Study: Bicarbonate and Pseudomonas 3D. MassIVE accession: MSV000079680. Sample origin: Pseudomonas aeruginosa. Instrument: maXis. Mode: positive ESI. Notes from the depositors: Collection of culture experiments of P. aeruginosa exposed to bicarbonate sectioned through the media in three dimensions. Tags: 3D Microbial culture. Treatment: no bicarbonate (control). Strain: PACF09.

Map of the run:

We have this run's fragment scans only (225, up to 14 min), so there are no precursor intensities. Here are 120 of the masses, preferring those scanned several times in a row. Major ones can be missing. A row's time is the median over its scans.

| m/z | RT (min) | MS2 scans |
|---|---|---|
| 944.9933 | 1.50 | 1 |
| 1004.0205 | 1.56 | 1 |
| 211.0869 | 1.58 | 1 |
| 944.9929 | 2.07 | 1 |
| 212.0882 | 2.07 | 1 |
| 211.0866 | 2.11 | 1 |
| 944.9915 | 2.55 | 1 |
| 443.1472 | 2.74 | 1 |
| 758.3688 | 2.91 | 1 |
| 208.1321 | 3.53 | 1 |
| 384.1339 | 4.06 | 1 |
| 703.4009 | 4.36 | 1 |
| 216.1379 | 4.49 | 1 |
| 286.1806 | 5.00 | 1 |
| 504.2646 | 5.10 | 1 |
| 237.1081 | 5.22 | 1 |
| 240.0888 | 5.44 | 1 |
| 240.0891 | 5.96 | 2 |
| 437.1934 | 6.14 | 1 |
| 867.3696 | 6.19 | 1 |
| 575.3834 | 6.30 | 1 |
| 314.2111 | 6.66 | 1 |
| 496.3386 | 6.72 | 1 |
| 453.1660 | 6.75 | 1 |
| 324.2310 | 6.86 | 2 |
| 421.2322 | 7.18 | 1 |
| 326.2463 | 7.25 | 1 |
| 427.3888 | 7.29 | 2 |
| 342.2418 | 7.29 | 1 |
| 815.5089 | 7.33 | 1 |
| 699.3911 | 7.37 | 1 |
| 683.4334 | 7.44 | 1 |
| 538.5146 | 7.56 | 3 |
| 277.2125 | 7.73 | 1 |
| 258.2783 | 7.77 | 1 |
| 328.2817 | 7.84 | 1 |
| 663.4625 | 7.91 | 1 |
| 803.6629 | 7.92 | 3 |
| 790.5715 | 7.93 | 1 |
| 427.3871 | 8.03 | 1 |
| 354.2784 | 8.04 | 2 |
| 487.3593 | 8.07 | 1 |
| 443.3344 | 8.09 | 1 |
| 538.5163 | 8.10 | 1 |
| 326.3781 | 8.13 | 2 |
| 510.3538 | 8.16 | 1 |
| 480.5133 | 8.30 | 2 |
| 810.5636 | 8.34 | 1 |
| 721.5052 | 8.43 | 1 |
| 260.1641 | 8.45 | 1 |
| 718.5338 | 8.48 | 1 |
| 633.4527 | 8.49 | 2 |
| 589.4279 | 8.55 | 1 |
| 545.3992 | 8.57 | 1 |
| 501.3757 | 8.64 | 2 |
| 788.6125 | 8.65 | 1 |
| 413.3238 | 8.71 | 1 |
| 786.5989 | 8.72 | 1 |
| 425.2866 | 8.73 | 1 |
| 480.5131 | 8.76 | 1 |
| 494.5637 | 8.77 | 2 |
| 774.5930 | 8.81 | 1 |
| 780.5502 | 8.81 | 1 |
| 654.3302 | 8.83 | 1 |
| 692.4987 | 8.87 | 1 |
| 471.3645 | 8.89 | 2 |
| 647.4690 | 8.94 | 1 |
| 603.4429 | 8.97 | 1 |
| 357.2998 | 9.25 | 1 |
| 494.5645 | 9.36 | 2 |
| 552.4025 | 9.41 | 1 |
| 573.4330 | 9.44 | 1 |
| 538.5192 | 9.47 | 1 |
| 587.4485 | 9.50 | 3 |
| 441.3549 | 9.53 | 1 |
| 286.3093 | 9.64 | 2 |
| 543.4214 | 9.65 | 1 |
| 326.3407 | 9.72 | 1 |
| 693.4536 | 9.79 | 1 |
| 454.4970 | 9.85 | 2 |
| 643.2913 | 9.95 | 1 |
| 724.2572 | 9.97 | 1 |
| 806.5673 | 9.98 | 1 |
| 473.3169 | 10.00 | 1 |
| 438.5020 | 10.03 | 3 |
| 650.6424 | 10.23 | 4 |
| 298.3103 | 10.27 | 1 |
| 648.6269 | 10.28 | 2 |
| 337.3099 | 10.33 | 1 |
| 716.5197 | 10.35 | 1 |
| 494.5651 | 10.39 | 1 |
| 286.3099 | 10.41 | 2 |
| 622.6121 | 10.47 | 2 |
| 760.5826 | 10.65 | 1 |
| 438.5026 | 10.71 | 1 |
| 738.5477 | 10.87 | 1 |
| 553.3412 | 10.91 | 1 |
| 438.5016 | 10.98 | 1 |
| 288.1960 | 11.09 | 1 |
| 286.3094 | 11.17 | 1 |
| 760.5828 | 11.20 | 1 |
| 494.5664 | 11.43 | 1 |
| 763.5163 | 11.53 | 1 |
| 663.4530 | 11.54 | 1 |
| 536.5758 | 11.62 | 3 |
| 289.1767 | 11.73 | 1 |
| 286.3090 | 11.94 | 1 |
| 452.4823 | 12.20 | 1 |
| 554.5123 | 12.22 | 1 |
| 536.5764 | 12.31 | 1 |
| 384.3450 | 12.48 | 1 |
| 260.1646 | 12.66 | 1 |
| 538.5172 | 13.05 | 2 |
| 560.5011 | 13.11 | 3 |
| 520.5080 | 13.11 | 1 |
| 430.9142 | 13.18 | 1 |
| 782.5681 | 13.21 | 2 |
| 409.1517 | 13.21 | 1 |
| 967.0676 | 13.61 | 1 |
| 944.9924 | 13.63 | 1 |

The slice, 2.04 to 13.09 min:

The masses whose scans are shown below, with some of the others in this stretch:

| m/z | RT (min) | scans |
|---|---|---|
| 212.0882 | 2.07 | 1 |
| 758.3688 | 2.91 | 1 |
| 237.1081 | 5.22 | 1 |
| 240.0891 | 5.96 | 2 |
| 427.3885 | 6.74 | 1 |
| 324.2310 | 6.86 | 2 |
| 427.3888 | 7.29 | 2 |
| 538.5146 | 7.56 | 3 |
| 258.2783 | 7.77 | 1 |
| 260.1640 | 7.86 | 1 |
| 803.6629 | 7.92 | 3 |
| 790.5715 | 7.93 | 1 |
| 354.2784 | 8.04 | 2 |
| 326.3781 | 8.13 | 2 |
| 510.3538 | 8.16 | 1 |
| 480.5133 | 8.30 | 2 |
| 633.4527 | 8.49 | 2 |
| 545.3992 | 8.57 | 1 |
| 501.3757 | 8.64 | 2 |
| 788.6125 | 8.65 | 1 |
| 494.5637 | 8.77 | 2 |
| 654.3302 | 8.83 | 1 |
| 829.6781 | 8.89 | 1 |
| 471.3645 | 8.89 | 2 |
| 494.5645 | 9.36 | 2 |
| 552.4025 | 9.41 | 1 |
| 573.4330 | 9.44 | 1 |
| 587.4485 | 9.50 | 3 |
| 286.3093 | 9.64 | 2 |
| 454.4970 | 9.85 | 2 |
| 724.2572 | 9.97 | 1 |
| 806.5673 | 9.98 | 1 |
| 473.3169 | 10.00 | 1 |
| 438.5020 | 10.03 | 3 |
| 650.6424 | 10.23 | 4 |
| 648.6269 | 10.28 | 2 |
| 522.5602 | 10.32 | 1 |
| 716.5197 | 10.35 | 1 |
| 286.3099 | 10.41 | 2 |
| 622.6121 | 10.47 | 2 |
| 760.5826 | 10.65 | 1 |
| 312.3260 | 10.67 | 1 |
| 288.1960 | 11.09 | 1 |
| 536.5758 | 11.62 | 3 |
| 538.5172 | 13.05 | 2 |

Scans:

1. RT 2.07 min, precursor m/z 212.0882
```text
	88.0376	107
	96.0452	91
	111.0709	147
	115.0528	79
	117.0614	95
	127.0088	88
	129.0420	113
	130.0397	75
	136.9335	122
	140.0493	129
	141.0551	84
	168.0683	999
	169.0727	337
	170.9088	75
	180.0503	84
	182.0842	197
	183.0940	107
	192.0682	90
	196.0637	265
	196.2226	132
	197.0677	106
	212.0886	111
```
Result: No confident match or formula.

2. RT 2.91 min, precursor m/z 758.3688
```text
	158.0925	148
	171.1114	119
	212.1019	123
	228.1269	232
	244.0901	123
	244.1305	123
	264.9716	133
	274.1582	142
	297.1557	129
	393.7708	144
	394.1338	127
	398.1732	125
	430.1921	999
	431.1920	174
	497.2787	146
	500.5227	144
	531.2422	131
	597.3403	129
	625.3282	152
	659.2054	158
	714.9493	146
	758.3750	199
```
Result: Unassigned.

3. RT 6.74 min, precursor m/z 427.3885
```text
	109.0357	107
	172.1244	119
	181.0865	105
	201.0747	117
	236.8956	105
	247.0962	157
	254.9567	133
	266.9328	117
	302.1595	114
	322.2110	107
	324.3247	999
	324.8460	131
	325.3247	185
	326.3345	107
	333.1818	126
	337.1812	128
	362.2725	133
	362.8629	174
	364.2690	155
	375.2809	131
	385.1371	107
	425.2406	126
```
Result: Ion formula probably C25H51N2O3+. This scan alone may not settle the call. Some main peaks are unassigned, so the spectrum may be mixed.

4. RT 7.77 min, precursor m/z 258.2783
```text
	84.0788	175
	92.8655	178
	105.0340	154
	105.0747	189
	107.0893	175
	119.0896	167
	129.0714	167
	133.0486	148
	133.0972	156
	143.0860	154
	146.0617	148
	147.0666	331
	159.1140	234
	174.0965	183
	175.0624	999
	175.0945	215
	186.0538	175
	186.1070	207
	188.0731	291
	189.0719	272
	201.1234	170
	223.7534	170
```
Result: No confident match or formula.

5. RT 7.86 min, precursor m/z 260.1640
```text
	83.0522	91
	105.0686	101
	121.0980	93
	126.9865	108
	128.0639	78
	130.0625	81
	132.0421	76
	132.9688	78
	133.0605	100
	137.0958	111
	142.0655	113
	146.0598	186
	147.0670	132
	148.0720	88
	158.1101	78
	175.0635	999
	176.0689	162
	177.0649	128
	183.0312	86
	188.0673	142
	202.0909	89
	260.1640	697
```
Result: C16H22NO2+; most likely C16H21NO2 as [M+H]+. No structure assigned. (p = 0.92). Likely class: Quinolines and derivatives.
Peak formulas, by exact mass:
260.1640: C16H22NO2+ (precursor)
175.0635: C10H9NO2+•
147.0670: C9H9NO+•
146.0598: C9H8NO+ loss of C7H14O
142.0655: C10H8N+ loss of C6H14O2
137.0958: C9H13O+ loss of C7H9NO
105.0686: C8H9+ loss of C8H13NO2
Possible structures for C16H21NO2 [M+H]+ (probability):
2-heptyl-3-hydroxy-4(1H)-Quinolone, CCCCCCCc1nc2ccccc2c(O)c1O, p=0.16
other, p=0.84

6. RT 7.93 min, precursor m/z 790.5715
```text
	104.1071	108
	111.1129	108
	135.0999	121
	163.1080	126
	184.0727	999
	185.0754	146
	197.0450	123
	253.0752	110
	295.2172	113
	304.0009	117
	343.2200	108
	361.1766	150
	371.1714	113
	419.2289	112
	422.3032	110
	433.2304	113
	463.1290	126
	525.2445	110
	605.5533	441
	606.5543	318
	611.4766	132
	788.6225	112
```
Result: Level 3: PC O-38:7 | C46H80NO7P | [M+H]+.
Peak formulas, by exact mass:
184.0727: C5H15NO4P+
104.1071: C5H14NO+

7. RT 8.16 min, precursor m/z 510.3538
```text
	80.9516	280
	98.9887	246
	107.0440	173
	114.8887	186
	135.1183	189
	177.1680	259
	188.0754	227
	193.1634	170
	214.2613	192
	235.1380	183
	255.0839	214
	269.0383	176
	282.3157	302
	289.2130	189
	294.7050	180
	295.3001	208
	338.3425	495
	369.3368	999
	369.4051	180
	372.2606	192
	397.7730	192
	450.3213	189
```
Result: Level 3: LPE 20:0 | C25H52NO7P | [M+H]+.
Peak formulas, by exact mass:
369.3368: C23H45O3+ loss of C2H8NO4P
338.3425: C22H44NO+ loss of C3H9O6P
295.3001: C20H39O+
282.3157: C19H40N+

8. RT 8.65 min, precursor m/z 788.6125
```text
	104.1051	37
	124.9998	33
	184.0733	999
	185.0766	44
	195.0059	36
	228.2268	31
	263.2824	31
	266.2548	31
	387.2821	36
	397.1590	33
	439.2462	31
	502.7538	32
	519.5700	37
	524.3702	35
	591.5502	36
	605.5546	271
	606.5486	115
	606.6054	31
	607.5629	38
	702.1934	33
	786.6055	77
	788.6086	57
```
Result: C44H87NO8P+; most likely C44H86NO8P as [M+H]+. No structure assigned. (p = 0.92).
Peak formulas, by exact mass:
605.5546: C42H71NO+•
184.0733: C5H15NO4P+

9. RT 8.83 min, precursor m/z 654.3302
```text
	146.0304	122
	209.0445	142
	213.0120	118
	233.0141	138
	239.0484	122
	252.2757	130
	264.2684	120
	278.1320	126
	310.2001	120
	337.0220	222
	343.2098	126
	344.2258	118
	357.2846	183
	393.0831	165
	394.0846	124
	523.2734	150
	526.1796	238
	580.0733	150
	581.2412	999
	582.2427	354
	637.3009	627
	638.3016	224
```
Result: Ion formula probably C33H54NO8P2+. The call may need more than this one scan. (p = 0.55).
Peak formulas, by exact mass:
637.3009: C33H51O8P2+ loss of NH3
581.2412: C29H43O8P2+ loss of C4H11N
523.2734: C28H45O5P2+ loss of C5H9NO3
393.0831: C15H23O8P2+
310.2001: C17H28NO4+
264.2684: C18H34N+
209.0445: C10H9O5+

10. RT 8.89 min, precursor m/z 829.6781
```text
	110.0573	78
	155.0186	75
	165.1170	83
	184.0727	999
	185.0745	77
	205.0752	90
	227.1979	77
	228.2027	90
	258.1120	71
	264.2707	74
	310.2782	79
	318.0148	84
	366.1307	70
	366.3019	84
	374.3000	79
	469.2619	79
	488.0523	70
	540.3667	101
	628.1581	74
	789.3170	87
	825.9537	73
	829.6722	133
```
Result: Ion formula probably C47H94N2O7P+. (p = 0.74).
Peak formulas, by exact mass:
829.6722: C47H94N2O7P+ (precursor)
258.1120: C15H16NO3+
205.0752: C14H9N2+
184.0727: C5H15NO4P+

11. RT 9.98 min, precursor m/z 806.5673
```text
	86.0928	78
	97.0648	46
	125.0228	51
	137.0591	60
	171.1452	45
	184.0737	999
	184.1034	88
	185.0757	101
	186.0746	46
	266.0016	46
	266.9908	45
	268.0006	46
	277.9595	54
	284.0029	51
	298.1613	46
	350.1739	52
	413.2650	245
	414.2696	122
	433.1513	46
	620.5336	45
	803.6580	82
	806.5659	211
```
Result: [M+H]+ of PC 38:6, C46H80NO8P (rule-based lipid annotation).
Peak formulas, by exact mass:
806.5659: C46H81NO8P+ (precursor)
268.0006: C10H7NO6P+
186.0746: C8H12NO4+
184.0737: C5H15NO4P+
137.0591: C8H9O2+
125.0228: C6H5O3+
97.0648: C6H9O+

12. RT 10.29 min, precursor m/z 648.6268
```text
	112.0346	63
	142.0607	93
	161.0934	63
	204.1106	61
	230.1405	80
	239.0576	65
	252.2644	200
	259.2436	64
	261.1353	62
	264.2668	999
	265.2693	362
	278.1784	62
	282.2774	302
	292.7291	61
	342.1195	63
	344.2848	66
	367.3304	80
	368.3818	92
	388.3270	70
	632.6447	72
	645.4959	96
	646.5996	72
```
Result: [M+H]+ of Cer 18:1;O2/24:1, C42H81NO3 (rule-based lipid annotation).
Peak formulas, by exact mass:
282.2774: C18H36NO+
264.2668: C18H34N+
259.2436: C19H31+

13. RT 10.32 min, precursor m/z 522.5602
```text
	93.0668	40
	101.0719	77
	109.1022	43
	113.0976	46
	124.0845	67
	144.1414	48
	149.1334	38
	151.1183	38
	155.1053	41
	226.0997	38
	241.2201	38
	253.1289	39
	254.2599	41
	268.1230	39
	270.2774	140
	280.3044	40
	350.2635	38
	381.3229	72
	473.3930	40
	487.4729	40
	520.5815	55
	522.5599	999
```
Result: Small ions: 149.1334 C11H17+, 109.1022 C8H13+, 101.0719 C4H9N2O+.

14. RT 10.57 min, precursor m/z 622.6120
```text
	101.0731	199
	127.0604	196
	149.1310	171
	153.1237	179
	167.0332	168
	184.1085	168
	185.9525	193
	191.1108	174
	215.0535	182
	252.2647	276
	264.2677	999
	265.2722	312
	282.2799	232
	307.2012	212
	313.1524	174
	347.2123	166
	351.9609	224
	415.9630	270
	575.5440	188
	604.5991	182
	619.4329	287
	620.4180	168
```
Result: Lipid: Cer 18:1;O2/22:0 (C40H79NO3, [M+H]+).
Peak formulas, by exact mass:
604.5991: C40H78NO2+ loss of H2O
282.2799: C18H36NO+
264.2677: C18H34N+
149.1310: C11H17+

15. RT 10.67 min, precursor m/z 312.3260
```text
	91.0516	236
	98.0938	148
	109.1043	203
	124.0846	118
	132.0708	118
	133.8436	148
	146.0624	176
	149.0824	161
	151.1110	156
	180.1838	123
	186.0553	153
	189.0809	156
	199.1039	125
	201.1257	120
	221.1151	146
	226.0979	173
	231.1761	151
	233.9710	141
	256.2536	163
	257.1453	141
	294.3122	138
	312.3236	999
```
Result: Ion formula probably C20H42NO+. Some main peaks are unassigned, so the spectrum may be mixed.

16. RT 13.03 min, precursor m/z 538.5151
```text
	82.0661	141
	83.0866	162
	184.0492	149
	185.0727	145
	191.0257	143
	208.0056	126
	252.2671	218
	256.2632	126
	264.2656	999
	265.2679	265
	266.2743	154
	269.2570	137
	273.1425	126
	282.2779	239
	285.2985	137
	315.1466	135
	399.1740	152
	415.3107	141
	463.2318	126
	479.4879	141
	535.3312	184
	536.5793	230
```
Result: Ion formula probably C34H68NO3+. This scan alone may not settle the call. Some main peaks are unassigned, so the spectrum may be mixed.

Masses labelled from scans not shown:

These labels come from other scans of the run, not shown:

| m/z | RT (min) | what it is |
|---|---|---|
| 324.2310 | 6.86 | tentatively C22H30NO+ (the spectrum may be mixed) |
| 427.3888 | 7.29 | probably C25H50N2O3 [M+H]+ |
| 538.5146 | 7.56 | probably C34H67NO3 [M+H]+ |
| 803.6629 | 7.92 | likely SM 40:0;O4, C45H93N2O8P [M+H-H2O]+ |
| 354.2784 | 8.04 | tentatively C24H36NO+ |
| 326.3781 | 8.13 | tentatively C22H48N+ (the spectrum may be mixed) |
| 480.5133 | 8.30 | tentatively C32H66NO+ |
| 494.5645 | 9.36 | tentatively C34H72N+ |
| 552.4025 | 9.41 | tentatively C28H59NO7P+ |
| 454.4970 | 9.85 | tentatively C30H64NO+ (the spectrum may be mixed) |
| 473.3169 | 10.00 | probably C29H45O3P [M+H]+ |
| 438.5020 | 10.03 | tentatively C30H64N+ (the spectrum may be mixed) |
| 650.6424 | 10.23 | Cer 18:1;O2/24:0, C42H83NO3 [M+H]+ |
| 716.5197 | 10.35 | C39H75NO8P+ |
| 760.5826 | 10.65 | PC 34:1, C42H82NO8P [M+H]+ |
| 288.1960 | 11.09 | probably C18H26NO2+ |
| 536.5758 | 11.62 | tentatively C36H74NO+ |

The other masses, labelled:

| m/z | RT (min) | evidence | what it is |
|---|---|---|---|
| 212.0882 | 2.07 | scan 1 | unlabelled |
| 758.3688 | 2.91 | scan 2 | unlabelled |
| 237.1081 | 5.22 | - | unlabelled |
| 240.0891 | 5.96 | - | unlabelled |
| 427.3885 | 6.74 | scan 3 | tentatively C25H51N2O3+ (the spectrum may be mixed) |
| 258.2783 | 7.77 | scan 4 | unlabelled |
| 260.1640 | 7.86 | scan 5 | probably C16H21NO2 [M+H]+ |
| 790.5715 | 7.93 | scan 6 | PC O-38:7, C46H80NO7P [M+H]+ |
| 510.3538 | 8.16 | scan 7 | LPE 20:0, C25H52NO7P [M+H]+ |
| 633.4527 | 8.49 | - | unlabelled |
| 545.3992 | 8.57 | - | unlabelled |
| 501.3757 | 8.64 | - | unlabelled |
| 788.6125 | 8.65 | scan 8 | probably C44H86NO8P [M+H]+ |
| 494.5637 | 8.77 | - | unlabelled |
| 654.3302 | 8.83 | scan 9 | tentatively C33H54NO8P2+ |
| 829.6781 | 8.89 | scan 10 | tentatively C47H94N2O7P+ |
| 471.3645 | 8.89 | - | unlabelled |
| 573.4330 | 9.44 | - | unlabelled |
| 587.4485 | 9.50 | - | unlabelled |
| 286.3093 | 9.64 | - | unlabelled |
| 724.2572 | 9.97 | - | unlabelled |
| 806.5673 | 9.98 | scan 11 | PC 38:6, C46H80NO8P [M+H]+ |
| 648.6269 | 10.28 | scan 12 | Cer 18:1;O2/24:1, C42H81NO3 [M+H]+ |
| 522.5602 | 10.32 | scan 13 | unlabelled |
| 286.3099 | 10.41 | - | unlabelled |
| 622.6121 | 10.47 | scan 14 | Cer 18:1;O2/22:0, C40H79NO3 [M+H]+ |
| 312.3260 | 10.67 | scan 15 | tentatively C20H42NO+ (the spectrum may be mixed) |
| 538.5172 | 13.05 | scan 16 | tentatively C34H68NO3+ (the spectrum may be mixed) |